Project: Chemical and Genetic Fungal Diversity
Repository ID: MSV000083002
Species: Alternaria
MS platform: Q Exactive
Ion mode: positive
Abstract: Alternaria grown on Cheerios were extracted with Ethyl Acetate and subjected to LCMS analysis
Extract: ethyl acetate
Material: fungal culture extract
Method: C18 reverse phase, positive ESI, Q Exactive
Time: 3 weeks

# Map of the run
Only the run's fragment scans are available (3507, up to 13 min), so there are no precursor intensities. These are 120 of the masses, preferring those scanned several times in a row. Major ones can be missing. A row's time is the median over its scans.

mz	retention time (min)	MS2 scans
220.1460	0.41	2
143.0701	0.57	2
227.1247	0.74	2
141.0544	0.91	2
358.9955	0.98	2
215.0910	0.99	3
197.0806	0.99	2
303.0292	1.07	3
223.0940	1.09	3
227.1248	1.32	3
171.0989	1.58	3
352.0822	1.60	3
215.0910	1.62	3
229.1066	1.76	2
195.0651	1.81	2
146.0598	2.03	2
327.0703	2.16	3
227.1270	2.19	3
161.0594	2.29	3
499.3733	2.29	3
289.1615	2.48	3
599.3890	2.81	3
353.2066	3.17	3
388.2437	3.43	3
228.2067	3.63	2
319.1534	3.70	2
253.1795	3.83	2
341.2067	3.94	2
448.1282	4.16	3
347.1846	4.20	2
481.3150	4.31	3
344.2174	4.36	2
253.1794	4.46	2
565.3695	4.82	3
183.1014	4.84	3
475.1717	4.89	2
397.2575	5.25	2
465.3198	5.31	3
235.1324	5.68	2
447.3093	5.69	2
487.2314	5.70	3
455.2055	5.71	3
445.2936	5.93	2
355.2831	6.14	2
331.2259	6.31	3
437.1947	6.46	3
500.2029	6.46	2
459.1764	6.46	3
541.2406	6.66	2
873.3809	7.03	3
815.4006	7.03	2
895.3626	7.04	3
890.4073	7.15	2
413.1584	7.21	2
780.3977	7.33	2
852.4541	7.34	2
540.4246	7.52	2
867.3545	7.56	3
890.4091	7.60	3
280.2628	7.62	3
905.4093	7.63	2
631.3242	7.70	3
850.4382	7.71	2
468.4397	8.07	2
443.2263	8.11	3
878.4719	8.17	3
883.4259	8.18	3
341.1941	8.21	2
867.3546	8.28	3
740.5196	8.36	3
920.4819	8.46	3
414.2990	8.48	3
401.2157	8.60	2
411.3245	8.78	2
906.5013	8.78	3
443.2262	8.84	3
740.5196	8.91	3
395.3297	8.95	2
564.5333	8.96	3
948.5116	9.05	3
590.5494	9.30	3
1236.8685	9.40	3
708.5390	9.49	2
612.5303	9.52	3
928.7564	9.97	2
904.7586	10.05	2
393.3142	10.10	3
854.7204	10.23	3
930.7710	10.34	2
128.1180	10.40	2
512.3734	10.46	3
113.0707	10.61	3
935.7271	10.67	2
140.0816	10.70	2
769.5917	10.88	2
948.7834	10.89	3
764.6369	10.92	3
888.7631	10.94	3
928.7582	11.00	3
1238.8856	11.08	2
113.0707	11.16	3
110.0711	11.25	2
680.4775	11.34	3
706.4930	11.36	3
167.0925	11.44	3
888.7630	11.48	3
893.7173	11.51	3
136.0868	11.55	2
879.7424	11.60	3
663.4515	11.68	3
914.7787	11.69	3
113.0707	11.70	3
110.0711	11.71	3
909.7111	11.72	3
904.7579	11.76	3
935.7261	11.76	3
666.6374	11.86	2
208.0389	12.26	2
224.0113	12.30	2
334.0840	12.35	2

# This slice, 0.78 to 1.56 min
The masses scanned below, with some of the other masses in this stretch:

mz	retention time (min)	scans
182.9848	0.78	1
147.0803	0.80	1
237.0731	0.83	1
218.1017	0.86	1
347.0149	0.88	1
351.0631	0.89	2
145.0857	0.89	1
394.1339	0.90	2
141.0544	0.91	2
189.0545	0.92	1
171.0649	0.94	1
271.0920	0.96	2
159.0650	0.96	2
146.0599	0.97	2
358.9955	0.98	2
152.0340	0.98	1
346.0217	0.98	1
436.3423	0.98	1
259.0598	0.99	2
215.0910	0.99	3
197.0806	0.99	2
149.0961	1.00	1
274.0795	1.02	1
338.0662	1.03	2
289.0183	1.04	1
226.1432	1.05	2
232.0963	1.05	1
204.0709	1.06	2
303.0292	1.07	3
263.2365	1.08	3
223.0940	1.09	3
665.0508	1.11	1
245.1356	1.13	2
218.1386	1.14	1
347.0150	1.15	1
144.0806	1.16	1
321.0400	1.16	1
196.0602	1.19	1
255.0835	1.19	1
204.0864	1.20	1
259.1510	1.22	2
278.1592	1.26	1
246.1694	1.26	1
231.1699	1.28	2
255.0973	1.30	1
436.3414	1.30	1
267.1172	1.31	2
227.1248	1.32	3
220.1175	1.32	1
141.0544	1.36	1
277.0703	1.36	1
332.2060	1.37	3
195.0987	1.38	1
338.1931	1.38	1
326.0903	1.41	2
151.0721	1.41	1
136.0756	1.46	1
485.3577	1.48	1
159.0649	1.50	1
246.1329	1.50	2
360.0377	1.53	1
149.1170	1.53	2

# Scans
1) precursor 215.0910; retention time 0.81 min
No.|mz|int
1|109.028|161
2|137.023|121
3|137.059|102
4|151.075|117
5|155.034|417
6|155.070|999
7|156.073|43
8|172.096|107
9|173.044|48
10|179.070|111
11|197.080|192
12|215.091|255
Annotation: C10H15O5+; most likely C10H14O5 as [M+H]+. No structure assigned. (p = 0.93).
Peaks:
- m/z 109.028 C6H5O2+
- m/z 137.023 C7H5O3+
- m/z 137.059 C8H9O2+ (C2H6O3 lost)
- m/z 151.075 C9H11O2+ (CH2O2 + H2O lost)
- m/z 155.034 C7H7O4+ (C3H8O lost)
- m/z 155.070 C8H11O3+ (C2H4O2 lost)
- m/z 173.044 C7H9O5+ (C3H6 lost)
- m/z 179.070 C10H11O3+ (2 H2O lost)
- m/z 197.080 C10H13O4+ (H2O lost)
- m/z 215.091 C10H15O5+ (precursor)

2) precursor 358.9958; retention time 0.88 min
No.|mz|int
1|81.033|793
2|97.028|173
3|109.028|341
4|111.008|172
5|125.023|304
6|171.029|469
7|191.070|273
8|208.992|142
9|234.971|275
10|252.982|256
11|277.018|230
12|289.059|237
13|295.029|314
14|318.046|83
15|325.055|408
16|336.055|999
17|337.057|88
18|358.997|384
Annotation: Low-mass fragments fit 125.023 C6H5O3+, 111.008 C5H3O3+, 109.028 C6H5O2+, 97.028 C5H5O2+, 81.033 C5H5O+.

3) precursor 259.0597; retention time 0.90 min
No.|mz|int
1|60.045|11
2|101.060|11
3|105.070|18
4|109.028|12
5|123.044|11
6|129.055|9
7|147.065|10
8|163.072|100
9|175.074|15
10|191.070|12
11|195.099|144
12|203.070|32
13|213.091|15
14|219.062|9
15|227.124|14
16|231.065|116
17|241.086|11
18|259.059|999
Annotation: The ion is C14H11O5+. A better scan would help confirm this.

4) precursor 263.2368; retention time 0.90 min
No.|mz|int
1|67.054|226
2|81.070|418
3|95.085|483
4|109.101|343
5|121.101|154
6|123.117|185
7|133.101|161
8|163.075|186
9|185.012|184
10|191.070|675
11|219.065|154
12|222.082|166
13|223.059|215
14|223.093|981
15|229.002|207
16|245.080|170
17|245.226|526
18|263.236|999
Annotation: The ion is C18H31O+. (p = 0.96).
Peaks:
- m/z 67.054 C5H7+
- m/z 81.070 C6H9+
- m/z 95.085 C7H11+
- m/z 109.101 C8H13+
- m/z 121.101 C9H13+
- m/z 123.117 C9H15+
- m/z 133.101 C10H13+
- m/z 245.226 C18H29+ (H2O lost)
- m/z 263.236 C18H31O+ (precursor)

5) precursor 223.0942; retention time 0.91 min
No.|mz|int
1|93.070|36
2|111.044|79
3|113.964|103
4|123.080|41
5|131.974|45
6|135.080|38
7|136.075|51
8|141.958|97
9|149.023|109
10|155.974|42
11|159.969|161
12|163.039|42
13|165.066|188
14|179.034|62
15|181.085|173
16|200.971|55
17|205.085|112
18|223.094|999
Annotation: Best ion formula, uncertain: C10H16NaO4+. Another ion of the same compound would help confirm this.

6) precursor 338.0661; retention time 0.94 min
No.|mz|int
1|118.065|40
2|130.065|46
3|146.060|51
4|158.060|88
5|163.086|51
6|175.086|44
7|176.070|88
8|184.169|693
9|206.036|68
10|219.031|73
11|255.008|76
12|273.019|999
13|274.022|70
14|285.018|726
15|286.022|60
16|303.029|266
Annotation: C12H18Cl2N3O4+; most likely C12H14Cl2N2O4 as [M+NH4]+. No structure assigned. (p = 0.86). Class: Benzene and substituted derivatives.
Structure candidates for C12H14Cl2N2O4 [M+NH4]+, most likely first:
- 18% NC(=O)c1ccc(C(O)C(CO)NC(=O)C(Cl)Cl)cc1
- 12% O=CNc1ccc(C(O)C(CO)NC(=O)C(Cl)Cl)cc1 (in silico)
- 70% none of these
Peaks:
- m/z 118.065 C8H8N+
- m/z 130.065 C9H8N+
- m/z 146.060 C9H8NO+
- m/z 158.060 C10H8NO+
- m/z 163.086 C9H11N2O+
- m/z 175.086 C10H11N2O+
- m/z 176.070 C10H10NO2+
- m/z 206.036 C11H9ClNO+
- m/z 219.031 C11H8ClN2O+
- m/z 255.008 C11H9Cl2N2O+
- m/z 273.019 C11H11Cl2N2O2+
- m/z 285.018 C12H11Cl2N2O2+ (2 H2O + NH3 lost)
- m/z 303.029 C12H13Cl2N2O3+ (H2O + NH3 lost)

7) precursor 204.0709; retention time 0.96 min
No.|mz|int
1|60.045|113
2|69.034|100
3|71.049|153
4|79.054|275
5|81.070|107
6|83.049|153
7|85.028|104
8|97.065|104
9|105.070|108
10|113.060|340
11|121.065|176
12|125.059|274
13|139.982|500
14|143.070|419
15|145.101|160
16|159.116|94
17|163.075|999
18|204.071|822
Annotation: Low-mass fragments fit 69.034 C4H5O+, 60.045 C2H6NO+.

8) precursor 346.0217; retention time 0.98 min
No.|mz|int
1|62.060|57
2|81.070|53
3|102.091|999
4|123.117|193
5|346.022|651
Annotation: Low-mass fragments fit 123.117 C9H15+, 102.091 C5H12NO+, 81.070 C6H9+, 62.060 C2H8NO+.

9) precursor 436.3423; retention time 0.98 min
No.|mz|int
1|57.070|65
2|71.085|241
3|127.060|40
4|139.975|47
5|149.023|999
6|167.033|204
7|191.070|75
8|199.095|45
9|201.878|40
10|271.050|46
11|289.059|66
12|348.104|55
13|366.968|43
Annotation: C26H46NO4+; most likely C26H42O4 as [M+NH4]+. No structure assigned. (p = 0.90). Class: Benzene and substituted derivatives.
Structure candidates for C26H42O4 [M+NH4]+, most likely first:
- 11% Dinonyl phthalate, CCCCCCCCCOC(=O)c1ccccc1C(=O)OCCCCCCCCC
- 5% Octyl decyl phthalate, CCCCCCCCCCOC(=O)c1ccccc1C(=O)OCCCCCCCC
- 4% 1-O-heptyl 2-O-undecyl benzene-1,2-dicarboxylate, CCCCCCCCCCCOC(=O)c1ccccc1C(=O)OCCCCCCC
- 3% bis(2-ethylheptyl) benzene-1,2-dicarboxylate, CCCCCC(CC)COC(=O)c1ccccc1C(=O)OCC(CC)CCCCC
- 77% none of these
Peaks:
- m/z 57.070 C4H9+
- m/z 71.085 C5H11+
- m/z 149.023 C8H5O3+
- m/z 167.033 C8H7O4+
- m/z 191.070 C11H11O3+
- m/z 199.095 C10H15O4+

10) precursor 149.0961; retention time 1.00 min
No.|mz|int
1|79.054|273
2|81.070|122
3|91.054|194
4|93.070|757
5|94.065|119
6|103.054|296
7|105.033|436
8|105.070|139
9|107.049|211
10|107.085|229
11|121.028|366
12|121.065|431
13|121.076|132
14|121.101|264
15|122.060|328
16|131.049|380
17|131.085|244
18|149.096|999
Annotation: The ion is C10H13O+. (p = 1.00).
Peaks:
- m/z 79.054 C6H7+ (C4H6O lost)
- m/z 81.070 C6H9+ (C4H4O lost)
- m/z 91.054 C7H7+ (C3H6O lost)
- m/z 93.070 C7H9+ (C3H4O lost)
- m/z 103.054 C8H7+ (C2H6O lost)
- m/z 105.033 C7H5O+ (C3H8 lost)
- m/z 105.070 C8H9+ (C2H4O lost)
- m/z 107.049 C7H7O+ (C3H6 lost)
- m/z 107.085 C8H11+ (C2H2O lost)
- m/z 121.065 C8H9O+ (C2H4 lost)
- m/z 121.101 C9H13+ (CO lost)
- m/z 131.085 C10H11+ (H2O lost)
- m/z 149.096 C10H13O+ (precursor)

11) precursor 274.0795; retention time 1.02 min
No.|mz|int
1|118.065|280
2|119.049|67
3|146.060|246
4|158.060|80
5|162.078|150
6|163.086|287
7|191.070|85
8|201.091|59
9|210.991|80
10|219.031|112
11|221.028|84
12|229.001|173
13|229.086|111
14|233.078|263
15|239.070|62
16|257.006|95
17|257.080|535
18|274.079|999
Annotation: Low-mass fragments fit 118.065 C8H8N+.

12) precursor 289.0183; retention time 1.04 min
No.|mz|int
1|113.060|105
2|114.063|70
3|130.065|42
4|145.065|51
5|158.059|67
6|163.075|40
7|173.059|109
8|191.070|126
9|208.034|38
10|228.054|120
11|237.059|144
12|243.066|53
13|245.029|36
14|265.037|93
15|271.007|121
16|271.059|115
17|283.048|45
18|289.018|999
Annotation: Mass differences fit H2O to 271.007, CO2 to 245.029.

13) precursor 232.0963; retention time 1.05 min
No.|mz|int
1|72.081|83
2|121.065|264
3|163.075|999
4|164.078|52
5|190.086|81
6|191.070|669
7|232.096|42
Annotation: The ion is C13H14NO3+. (p = 0.98).
Peaks:
- m/z 121.065 C8H9O+
- m/z 163.075 C10H11O2+ (C3H3NO lost)
- m/z 190.086 C11H12NO2+ (C2H2O lost)
- m/z 191.070 C11H11O3+ (C2H3N lost)
- m/z 232.096 C13H14NO3+ (precursor)

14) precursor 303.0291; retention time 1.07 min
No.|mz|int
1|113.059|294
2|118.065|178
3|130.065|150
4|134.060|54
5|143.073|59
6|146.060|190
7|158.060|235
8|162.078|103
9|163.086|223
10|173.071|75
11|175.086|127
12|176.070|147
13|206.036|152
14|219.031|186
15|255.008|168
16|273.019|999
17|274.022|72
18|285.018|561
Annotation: Appears at about the same time as scan 6, and together they fit one molecule, C12H14Cl2N2O4, as [M+NH4]+ there and [M+H-H2O]+ here. That would make the ion C12H13Cl2N2O3+.
Peaks:
- m/z 113.059 C6H9O2+
- m/z 118.065 C8H8N+
- m/z 130.065 C9H8N+
- m/z 134.060 C8H8NO+
- m/z 146.060 C9H8NO+
- m/z 158.060 C10H8NO+
- m/z 162.078 C9H10N2O+•
- m/z 163.086 C9H11N2O+
- m/z 173.071 C10H9N2O+
- m/z 175.086 C10H11N2O+
- m/z 176.070 C10H10NO2+
- m/z 206.036 C11H9ClNO+ (CH4ClNO2 lost)
- m/z 219.031 C11H8ClN2O+
- m/z 255.008 C11H9Cl2N2O+ (CH4O2 lost)
- m/z 273.019 C11H11Cl2N2O2+ (CH2O lost)
- m/z 285.018 C12H11Cl2N2O2+ (H2O lost)

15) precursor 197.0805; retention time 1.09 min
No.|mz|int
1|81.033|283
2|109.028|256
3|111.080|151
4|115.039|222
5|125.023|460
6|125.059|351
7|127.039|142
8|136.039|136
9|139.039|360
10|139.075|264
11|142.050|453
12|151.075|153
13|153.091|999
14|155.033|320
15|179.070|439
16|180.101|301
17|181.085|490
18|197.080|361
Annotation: The ion is C10H13O4+. (p = 0.99).
Peaks:
- m/z 81.033 C5H5O+
- m/z 109.028 C6H5O2+ (C4H8O2 lost)
- m/z 111.080 C7H11O+ (C3H2O3 lost)
- m/z 115.039 C5H7O3+ (C5H6O lost)
- m/z 125.023 C6H5O3+ (C4H8O lost)
- m/z 125.059 C7H9O2+ (C3H4O2 lost)
- m/z 127.039 C6H7O3+ (C4H6O lost)
- m/z 139.039 C7H7O3+ (C3H6O lost)
- m/z 139.075 C8H11O2+ (C2H2O2 lost)
- m/z 151.075 C9H11O2+ (CH2O2 lost)
- m/z 153.091 C9H13O2+ (CO2 lost)
- m/z 155.033 C7H7O4+ (C3H6 lost)
- m/z 179.070 C10H11O3+ (H2O lost)
- m/z 197.080 C10H13O4+ (precursor)

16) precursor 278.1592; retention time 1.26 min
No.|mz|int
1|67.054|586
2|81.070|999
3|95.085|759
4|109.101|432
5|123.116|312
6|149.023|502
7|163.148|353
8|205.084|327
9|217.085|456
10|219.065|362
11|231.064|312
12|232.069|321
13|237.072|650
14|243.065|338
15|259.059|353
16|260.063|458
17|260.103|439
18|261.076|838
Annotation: Best ion formula, uncertain: C12H24NO6+. Another ion of the same compound would help confirm this.

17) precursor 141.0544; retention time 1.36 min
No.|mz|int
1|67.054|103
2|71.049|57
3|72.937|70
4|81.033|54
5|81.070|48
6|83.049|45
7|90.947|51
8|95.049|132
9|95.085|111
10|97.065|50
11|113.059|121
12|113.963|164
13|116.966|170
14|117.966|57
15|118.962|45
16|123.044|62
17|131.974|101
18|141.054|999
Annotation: C7H9O3+; most likely C7H8O3 as [M+H]+. No structure assigned. (p = 0.74).
Peaks:
- m/z 67.054 C5H7+ (C2H2O3 lost)
- m/z 71.049 C4H7O+ (C3H2O2 lost)
- m/z 81.033 C5H5O+ (C2H4O2 lost)
- m/z 83.049 C5H7O+ (C2H2O2 lost)
- m/z 95.049 C6H7O+ (CH2O2 lost)
- m/z 97.065 C6H9O+ (CO2 lost)
- m/z 113.059 C6H9O2+ (CO lost)
- m/z 123.044 C7H7O2+ (H2O lost)
- m/z 141.054 C7H9O3+ (precursor)

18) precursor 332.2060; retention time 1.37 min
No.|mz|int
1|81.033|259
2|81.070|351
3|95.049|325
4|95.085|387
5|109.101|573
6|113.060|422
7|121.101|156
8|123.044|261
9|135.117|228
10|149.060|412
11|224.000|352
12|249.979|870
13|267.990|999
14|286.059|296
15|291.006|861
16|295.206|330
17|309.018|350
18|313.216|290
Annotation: The ion is C16H30NO6+. A better scan would help confirm this.

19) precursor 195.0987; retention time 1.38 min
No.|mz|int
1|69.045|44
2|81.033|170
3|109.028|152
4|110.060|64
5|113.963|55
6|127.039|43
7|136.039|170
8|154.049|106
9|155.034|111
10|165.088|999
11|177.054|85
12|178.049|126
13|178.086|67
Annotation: Best ion formula, uncertain: C9H16NaO3+. A better scan would help confirm this. (p = 0.76).
Peaks:
- m/z 81.033 C5H5O+
- m/z 165.088 C8H14NaO2+ (CH2O lost)

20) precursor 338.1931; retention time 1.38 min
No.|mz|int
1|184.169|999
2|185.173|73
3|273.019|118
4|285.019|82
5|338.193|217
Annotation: C16H29NNaO5+; most likely C16H29NO5 as [M+Na]+. No structure assigned. Another ion of the same compound would help confirm this. (p = 0.90).
Peaks:
- m/z 184.169 C11H22NO+
- m/z 338.193 C16H29NNaO5+ (precursor)

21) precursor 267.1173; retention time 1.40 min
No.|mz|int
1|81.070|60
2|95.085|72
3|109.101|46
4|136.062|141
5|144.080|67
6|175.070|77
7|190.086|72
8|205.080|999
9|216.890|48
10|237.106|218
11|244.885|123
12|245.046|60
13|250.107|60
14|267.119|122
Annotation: C8H16N6NaO3+; most likely C8H16N6O3 as [M+Na]+. No structure assigned. A better scan would help confirm this. (p = 0.73).
Structure candidates for C8H16N6O3 [M+Na]+, most likely first:
- 34% COCN(COC)c1nc(N)nc(NCO)n1
- 7% COCNc1nc(NCO)nc(NCOC)n1
- 4% COCNc1nc(N)nc(N(CO)COC)n1
- 55% none of these
Peaks:
- m/z 136.062 C5H6N5+
- m/z 205.080 C6H10N6NaO+ (C2H6O2 lost)
- m/z 237.106 C7H14N6NaO2+ (CH2O lost)
- m/z 267.119 C8H16N6NaO3+ (precursor)

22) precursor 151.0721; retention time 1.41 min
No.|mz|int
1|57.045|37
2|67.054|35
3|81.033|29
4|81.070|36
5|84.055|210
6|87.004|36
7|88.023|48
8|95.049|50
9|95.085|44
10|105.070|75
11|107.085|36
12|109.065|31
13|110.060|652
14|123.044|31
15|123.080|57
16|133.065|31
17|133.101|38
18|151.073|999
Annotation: Low-mass fragments fit 110.060 C6H8NO+, 95.085 C7H11+, 95.049 C6H7O+, 84.055 C3H6N3+, 81.070 C6H9+, 67.054 C5H7+, 57.045 C2H5N2+.

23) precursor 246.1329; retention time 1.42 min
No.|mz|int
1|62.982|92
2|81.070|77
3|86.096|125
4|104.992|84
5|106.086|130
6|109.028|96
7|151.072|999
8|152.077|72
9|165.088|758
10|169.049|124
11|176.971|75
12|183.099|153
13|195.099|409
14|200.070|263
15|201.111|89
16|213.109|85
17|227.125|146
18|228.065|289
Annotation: Best ion formula, uncertain: C11H20NO5+. Some main peaks are unassigned, so the spectrum may be mixed.

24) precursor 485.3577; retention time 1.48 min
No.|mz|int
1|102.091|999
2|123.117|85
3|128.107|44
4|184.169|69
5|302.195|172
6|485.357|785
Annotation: [M+H]+ of C26H48N2O6, probably CC1(C)CC(OC(=O)CCC(=O)OC2CC(C)(C)N(CCO)C(C)(C)C2)CC(C)(C)N1CCO. (p = 0.72). Class: Piperidines.
Structure candidates for C26H48N2O6 [M+H]+, most likely first:
- 72% CC1(C)CC(OC(=O)CCC(=O)OC2CC(C)(C)N(CCO)C(C)(C)C2)CC(C)(C)N1CCO
- 4% CCON1C(C)(C)CC(OC(=O)CCC(=O)OC2CC(C)(C)N(OCC)C(C)(C)C2)CC1(C)C
- 24% none of these
Peaks:
- m/z 102.091 C5H12NO+
- m/z 123.117 C9H15+
- m/z 128.107 C7H14NO+
- m/z 184.169 C11H22NO+ (piece *C1CC(C)(C)N(CCO)C(C)(C)C1)
- m/z 302.195 C15H28NO5+ (piece *OC(=O)CCC(=O)OC1CC(C)(C)N(CCO)C(C)(C)C1)
- m/z 485.357 C26H49N2O6+ (precursor)

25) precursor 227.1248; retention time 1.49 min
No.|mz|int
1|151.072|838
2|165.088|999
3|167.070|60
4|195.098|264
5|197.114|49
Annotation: Mass differences fit CH4O to 195.098.

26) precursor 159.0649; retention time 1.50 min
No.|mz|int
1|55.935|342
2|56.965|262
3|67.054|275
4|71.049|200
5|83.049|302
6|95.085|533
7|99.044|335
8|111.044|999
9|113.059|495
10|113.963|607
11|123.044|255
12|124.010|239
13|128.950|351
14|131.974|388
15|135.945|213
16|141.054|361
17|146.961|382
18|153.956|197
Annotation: C7H11O4+; most likely C7H10O4 as [M+H]+. No structure assigned.

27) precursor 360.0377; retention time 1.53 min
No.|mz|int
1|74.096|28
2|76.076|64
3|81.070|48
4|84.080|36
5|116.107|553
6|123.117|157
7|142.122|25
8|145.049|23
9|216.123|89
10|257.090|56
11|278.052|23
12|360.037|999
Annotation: Low-mass fragments fit 123.117 C9H15+, 116.107 C6H14NO+, 84.080 C5H10N+, 81.070 C6H9+, 76.076 C3H10NO+, 74.096 C4H12N+.

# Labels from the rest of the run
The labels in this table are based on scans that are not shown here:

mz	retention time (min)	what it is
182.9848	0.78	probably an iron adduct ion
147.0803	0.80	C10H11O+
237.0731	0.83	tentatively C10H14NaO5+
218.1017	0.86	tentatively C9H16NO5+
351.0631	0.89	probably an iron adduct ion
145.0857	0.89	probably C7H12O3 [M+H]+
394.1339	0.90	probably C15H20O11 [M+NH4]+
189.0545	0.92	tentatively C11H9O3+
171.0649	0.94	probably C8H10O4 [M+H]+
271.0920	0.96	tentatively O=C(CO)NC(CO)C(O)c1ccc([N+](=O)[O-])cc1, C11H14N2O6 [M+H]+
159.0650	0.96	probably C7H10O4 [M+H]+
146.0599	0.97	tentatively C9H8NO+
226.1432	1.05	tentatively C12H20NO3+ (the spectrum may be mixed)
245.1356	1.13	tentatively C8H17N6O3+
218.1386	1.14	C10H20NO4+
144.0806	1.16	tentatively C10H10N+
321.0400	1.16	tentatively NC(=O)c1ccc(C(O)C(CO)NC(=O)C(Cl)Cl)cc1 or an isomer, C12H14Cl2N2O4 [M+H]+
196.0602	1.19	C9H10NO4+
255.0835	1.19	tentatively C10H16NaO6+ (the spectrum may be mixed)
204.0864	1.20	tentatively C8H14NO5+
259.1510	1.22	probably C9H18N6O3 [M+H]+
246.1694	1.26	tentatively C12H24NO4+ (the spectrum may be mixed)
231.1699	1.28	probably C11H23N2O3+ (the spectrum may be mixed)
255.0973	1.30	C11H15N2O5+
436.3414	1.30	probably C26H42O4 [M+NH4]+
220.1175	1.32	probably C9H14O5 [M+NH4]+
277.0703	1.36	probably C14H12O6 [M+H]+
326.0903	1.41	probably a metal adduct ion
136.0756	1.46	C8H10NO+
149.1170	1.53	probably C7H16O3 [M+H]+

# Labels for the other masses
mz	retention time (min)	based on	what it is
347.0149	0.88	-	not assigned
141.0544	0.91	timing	probably [M+H-H2O]+ of the molecule that gives 159.0650 (C7H10O4)
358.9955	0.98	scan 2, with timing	probably [M+K]+ of the molecule that gives 338.0662 (C12H14Cl2N2O4)
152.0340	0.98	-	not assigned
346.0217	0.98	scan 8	not assigned
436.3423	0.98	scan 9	probably C26H42O4 [M+NH4]+
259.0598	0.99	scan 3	probably C14H11O5+
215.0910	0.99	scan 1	probably C10H14O5 [M+H]+
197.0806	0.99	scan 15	C10H13O4+
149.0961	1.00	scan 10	C10H13O+
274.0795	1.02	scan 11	not assigned
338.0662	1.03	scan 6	probably C12H14Cl2N2O4 [M+NH4]+
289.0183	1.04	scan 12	not assigned
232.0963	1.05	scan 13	C13H14NO3+
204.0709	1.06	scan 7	not assigned
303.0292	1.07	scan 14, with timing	probably [M+H-H2O]+ of the molecule that gives 338.0662 (C12H14Cl2N2O4)
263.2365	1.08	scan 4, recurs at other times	C18H31O+ (perhaps background, or a peak's tail)
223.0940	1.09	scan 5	tentatively C10H16NaO4+
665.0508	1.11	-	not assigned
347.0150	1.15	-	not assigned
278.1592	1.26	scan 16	tentatively C12H24NO6+
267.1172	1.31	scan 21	probably C8H16N6O3 [M+Na]+
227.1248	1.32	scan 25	not assigned
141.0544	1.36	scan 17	probably C7H8O3 [M+H]+
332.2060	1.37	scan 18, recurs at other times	probably C16H30NO6+ (perhaps background, or a peak's tail)
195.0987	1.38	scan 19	tentatively C9H16NaO3+
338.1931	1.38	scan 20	probably C16H29NO5 [M+Na]+
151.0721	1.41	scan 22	not assigned
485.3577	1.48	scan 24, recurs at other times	likely CC1(C)CC(OC(=O)CCC(=O)OC2CC(C)(C)N(CCO)C(C)(C)C2)CC(C)(C)N1CCO, C26H48N2O6 [M+H]+, usually a lab contaminant (perhaps background, or a peak's tail)
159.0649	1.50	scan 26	probably C7H10O4 [M+H]+
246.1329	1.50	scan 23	tentatively C11H20NO5+ (the spectrum may be mixed)
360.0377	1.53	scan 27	not assigned

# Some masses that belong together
- At 0.96 min, 2 masses probably come from one molecule, C7H10O4: 159.0650 [M+H]+ and 141.0544 [M+H-H2O]+.
- At 1.03 min, 3 masses probably come from one molecule, C12H14Cl2N2O4: 338.0662 [M+NH4]+, 358.9955 [M+K]+ and 303.0292 [M+H-H2O]+.